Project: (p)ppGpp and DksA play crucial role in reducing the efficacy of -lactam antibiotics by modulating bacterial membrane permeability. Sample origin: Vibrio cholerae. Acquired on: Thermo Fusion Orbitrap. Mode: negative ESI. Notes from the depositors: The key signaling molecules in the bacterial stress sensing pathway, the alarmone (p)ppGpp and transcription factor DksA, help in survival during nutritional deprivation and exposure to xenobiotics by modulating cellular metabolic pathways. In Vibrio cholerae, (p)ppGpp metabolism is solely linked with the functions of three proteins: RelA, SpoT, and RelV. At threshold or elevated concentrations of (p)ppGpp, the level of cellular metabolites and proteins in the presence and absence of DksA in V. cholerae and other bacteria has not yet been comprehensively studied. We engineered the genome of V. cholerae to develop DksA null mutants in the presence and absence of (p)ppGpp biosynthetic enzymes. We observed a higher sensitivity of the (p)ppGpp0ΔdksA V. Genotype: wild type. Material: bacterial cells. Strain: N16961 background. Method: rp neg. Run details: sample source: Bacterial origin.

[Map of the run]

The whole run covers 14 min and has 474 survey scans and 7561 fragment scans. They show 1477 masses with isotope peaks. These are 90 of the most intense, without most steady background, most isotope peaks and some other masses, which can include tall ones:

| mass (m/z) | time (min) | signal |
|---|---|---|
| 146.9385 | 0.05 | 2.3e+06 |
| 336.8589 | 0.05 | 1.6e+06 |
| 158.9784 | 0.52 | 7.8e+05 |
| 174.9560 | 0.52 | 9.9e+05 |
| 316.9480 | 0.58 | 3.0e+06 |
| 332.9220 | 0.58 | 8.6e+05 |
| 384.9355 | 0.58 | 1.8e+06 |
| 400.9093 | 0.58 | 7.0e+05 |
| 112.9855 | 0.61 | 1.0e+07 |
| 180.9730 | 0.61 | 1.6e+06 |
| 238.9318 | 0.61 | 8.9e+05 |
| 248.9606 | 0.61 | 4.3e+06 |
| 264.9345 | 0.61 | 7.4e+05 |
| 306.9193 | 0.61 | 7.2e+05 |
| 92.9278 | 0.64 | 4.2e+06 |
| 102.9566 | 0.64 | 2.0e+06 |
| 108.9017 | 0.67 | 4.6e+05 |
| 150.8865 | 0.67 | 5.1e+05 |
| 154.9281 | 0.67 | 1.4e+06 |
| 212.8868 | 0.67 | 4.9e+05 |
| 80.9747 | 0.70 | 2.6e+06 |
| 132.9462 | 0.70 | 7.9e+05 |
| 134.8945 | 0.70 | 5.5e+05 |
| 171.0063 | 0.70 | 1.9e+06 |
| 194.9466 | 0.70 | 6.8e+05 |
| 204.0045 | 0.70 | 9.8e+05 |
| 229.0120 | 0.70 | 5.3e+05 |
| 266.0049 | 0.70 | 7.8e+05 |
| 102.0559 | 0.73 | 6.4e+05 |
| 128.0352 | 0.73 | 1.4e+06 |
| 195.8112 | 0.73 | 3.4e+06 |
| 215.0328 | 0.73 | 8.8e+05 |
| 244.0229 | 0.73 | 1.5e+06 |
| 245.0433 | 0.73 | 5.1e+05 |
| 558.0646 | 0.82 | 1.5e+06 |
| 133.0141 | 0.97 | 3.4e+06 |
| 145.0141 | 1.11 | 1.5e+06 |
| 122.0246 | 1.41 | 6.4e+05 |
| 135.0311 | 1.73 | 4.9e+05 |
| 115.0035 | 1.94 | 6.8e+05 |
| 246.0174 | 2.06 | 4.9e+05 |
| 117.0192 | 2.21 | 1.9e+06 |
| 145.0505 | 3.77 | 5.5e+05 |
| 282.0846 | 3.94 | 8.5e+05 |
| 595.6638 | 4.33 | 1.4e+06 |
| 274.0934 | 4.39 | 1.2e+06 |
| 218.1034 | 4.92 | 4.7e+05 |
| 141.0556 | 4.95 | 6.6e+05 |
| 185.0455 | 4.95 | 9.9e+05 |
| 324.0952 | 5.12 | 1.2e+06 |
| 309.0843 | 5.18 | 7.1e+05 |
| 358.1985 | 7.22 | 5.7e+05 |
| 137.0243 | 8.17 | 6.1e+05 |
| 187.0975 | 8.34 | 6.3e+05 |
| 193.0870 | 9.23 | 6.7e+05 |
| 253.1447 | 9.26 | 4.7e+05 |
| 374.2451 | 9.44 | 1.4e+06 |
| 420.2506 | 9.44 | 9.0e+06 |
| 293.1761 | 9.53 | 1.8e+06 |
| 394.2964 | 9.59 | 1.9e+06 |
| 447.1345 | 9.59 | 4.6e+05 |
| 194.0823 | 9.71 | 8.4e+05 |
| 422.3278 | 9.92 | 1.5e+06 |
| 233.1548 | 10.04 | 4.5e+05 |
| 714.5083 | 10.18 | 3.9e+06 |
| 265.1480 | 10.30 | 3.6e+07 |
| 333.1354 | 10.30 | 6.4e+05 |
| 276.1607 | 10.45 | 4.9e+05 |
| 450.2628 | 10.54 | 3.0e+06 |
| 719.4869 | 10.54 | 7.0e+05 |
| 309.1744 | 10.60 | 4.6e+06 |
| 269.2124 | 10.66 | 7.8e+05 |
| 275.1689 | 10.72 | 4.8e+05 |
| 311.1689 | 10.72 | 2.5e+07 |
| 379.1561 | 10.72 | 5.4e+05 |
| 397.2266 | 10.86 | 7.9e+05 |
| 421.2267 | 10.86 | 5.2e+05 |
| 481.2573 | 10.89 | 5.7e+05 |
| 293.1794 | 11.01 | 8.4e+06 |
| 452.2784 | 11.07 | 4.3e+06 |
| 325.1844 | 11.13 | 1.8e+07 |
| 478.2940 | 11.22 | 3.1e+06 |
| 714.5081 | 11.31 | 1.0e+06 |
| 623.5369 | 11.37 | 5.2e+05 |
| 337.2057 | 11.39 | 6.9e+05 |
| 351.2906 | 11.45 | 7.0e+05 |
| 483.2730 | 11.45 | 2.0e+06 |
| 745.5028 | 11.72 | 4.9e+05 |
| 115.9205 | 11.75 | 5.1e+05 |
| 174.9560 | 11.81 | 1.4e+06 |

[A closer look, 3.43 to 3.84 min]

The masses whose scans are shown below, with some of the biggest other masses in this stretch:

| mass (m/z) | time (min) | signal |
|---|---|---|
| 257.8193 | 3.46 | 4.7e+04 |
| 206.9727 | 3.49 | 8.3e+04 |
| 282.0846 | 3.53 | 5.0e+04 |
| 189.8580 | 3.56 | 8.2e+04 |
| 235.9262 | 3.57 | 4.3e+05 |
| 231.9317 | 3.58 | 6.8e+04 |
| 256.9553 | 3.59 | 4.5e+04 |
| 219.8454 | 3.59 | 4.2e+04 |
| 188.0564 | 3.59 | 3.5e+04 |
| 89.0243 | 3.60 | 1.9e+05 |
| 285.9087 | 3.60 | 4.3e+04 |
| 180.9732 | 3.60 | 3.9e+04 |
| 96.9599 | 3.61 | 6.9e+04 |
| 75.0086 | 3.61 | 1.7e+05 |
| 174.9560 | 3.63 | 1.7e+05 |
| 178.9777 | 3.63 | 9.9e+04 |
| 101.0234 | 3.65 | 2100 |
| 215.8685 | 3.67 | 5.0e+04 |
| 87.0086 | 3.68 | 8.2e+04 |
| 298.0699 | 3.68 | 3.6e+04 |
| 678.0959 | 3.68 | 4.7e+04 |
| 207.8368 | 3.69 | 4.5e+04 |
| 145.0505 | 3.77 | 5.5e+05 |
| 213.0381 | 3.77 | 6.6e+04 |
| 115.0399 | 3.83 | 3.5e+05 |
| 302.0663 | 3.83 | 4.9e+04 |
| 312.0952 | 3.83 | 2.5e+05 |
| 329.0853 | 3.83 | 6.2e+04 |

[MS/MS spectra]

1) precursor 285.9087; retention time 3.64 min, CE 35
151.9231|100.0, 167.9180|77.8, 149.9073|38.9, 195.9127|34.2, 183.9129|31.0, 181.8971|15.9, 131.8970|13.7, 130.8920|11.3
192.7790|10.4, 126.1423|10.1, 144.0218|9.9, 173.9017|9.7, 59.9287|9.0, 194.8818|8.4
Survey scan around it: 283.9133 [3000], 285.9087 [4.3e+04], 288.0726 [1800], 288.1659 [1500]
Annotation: Likely inorganic or metal-containing ion. Estimated probability 0.80.

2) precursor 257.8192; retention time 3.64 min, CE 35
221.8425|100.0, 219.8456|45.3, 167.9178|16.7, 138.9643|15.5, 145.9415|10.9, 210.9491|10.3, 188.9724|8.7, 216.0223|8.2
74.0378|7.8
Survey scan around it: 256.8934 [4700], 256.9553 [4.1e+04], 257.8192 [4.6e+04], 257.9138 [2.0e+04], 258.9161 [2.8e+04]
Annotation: Likely inorganic or metal-containing ion. Estimated probability 0.80.

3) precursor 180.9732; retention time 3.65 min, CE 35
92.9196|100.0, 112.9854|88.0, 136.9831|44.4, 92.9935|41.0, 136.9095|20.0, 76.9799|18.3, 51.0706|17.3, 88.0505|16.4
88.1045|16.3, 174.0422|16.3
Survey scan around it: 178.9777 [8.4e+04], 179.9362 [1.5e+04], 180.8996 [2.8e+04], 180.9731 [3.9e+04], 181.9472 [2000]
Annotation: Tentative composition C3HF3NaO4-. This ion alone may not settle the call. Some main peaks are unassigned, so the spectrum may be mixed.

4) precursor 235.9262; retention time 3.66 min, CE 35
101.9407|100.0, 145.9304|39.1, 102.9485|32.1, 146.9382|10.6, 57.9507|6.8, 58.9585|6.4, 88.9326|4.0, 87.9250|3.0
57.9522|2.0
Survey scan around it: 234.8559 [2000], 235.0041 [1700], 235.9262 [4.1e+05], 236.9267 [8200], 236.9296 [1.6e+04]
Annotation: Likely inorganic or metal-containing ion. Estimated probability 0.80.

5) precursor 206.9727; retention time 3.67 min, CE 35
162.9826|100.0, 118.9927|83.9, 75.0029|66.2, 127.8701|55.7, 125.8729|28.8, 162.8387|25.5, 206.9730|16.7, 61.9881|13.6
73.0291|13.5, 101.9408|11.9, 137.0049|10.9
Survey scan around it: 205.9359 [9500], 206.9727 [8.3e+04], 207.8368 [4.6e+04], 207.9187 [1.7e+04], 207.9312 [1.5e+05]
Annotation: Likely inorganic or metal-containing ion. Estimated probability 0.80.

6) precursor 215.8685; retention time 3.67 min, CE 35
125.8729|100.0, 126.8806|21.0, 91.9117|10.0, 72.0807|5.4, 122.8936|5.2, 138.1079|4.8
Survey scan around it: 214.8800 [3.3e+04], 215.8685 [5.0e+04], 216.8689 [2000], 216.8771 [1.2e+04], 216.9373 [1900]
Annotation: Likely inorganic or metal-containing ion. Estimated probability 0.80.

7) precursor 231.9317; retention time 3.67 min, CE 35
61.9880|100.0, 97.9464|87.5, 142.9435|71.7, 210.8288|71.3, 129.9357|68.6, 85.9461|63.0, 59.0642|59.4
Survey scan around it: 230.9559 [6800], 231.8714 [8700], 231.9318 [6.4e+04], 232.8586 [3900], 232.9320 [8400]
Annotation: Likely inorganic or metal-containing ion. Estimated probability 0.65.

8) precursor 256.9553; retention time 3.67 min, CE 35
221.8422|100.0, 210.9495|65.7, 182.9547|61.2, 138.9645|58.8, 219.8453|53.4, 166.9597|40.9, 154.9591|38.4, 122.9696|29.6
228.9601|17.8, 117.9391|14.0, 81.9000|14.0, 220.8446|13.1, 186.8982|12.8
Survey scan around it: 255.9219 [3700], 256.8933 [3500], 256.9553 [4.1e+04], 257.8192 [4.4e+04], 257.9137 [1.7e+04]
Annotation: Likely inorganic or metal-containing ion. Estimated probability 0.80.

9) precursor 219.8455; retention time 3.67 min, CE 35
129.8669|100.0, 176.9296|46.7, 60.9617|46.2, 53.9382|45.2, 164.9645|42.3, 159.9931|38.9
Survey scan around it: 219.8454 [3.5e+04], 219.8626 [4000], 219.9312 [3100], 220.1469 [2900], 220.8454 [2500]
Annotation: Likely inorganic or metal-containing ion. Estimated probability 0.65.

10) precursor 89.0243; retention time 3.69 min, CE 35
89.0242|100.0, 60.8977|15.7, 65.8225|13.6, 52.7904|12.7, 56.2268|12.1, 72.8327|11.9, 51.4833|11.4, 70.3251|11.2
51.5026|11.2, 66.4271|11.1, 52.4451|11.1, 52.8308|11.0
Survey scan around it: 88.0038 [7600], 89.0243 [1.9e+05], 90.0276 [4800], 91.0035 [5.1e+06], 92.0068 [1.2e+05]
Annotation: Tentative composition C3H5O3-. May be an in-source fragment. Some main peaks are unassigned, so the spectrum may be mixed.

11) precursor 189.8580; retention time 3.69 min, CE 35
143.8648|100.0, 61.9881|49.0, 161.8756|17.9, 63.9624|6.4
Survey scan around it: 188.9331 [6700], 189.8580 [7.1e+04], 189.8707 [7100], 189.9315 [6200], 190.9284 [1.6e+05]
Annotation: Likely inorganic or metal-containing ion. This scan alone may not settle the call. Estimated probability 0.78.

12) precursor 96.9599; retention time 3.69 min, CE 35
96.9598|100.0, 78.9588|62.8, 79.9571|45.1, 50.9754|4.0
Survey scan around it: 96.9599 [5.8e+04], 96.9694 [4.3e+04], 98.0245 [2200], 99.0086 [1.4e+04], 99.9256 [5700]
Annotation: Likely inorganic or metal-containing ion. This scan alone may not settle the call. Estimated probability 0.78.

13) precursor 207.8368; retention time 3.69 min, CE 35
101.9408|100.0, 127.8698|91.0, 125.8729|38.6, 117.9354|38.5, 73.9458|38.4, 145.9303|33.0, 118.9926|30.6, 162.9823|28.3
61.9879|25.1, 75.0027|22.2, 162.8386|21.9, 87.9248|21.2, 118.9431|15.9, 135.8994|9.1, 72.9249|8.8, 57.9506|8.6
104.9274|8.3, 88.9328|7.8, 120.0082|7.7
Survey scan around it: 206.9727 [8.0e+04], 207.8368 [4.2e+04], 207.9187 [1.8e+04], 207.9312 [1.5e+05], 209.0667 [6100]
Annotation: Likely inorganic or metal-containing ion. Estimated probability 0.80. The spectrum may be mixed.

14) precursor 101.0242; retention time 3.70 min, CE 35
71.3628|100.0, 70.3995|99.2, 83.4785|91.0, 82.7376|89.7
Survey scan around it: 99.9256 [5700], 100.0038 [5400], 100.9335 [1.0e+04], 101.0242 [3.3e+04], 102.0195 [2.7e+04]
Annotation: Tentative composition C4H5O3-. May be an in-source fragment. Some main peaks are unassigned, so the spectrum may be mixed.

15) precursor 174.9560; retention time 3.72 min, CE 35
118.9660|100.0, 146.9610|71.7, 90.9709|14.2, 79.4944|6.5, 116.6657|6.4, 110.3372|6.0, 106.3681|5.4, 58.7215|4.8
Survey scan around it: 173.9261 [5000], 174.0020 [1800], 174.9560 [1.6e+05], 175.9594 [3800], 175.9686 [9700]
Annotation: Likely calcium adduct ion: CaC3H3O6-. Estimated probability 0.89.

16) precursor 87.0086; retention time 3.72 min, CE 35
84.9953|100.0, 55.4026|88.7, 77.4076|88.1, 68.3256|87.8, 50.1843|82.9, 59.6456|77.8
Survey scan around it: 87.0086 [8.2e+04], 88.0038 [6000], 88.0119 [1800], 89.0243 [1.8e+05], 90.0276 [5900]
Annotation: Tentative composition C3H3O3-. May be an in-source fragment. Some main peaks are unassigned, so the spectrum may be mixed.

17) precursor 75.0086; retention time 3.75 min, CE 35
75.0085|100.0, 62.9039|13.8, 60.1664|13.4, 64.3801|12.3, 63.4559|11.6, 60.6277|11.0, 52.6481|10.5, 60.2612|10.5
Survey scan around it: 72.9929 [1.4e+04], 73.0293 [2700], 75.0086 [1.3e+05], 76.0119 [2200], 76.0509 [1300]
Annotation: Ion formula C2H3O3-; adduct and structure open. This scan alone may not settle the call.

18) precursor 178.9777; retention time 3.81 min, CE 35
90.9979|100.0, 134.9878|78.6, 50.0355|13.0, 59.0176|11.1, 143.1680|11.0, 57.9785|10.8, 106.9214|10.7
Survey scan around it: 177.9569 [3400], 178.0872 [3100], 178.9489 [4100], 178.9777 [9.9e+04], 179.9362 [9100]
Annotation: Likely inorganic or metal-containing ion. This scan alone may not settle the call. Estimated probability 0.78.

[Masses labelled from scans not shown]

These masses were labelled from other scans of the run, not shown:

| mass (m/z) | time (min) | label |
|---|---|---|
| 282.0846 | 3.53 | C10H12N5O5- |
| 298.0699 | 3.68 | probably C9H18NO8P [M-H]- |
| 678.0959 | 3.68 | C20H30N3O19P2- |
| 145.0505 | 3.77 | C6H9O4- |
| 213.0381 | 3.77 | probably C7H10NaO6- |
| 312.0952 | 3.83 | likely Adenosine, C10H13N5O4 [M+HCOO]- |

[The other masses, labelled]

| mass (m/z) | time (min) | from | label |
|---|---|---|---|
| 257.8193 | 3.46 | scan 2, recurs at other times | probably an inorganic or metal-containing ion (perhaps background, or a peak's tail) |
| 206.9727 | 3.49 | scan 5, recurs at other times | probably an inorganic or metal-containing ion (perhaps background, or a peak's tail) |
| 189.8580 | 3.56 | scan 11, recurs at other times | probably an inorganic or metal-containing ion (perhaps background, or a peak's tail) |
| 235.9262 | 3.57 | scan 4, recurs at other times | probably an inorganic or metal-containing ion (perhaps background, or a peak's tail) |
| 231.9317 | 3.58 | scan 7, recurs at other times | probably an inorganic or metal-containing ion (perhaps background, or a peak's tail) |
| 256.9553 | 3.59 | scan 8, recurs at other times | probably an inorganic or metal-containing ion (perhaps background, or a peak's tail) |
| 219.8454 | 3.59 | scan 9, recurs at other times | probably an inorganic or metal-containing ion (perhaps background, or a peak's tail) |
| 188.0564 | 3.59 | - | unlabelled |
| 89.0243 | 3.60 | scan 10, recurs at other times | tentatively C3H5O3- (the spectrum may be mixed) (perhaps background, or a peak's tail) |
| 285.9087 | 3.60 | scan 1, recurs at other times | probably an inorganic or metal-containing ion (perhaps background, or a peak's tail) |
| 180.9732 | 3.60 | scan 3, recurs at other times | tentatively C3HF3NaO4- (the spectrum may be mixed) (perhaps background, or a peak's tail) |
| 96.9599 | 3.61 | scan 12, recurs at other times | probably an inorganic or metal-containing ion (perhaps background, or a peak's tail) |
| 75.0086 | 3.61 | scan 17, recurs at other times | probably C2H3O3- (perhaps background, or a peak's tail) |
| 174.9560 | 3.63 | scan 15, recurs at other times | probably a calcium adduct ion (perhaps background, or a peak's tail) |
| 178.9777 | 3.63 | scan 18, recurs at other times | probably an inorganic or metal-containing ion (perhaps background, or a peak's tail) |
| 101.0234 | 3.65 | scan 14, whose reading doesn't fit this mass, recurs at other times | unlabelled (perhaps background, or a peak's tail) |
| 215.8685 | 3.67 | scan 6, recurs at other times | probably an inorganic or metal-containing ion (perhaps background, or a peak's tail) |
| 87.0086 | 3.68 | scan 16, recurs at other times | tentatively C3H3O3- (the spectrum may be mixed) (perhaps background, or a peak's tail) |
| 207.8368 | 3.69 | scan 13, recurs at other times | probably an inorganic or metal-containing ion (perhaps background, or a peak's tail) |
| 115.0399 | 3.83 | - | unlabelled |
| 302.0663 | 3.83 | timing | probably [M+Cl]- of the molecule that gives 312.0952 (likely Adenosine) |
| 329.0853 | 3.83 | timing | probably [M+NO3]- of the molecule that gives 312.0952 (likely Adenosine) |

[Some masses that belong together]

- At 3.83 min, 3 masses probably come from one molecule, likely Adenosine (C10H13N5O4): 312.0952 [M+HCOO]-, 302.0663 [M+Cl]- and 329.0853 [M+NO3]-.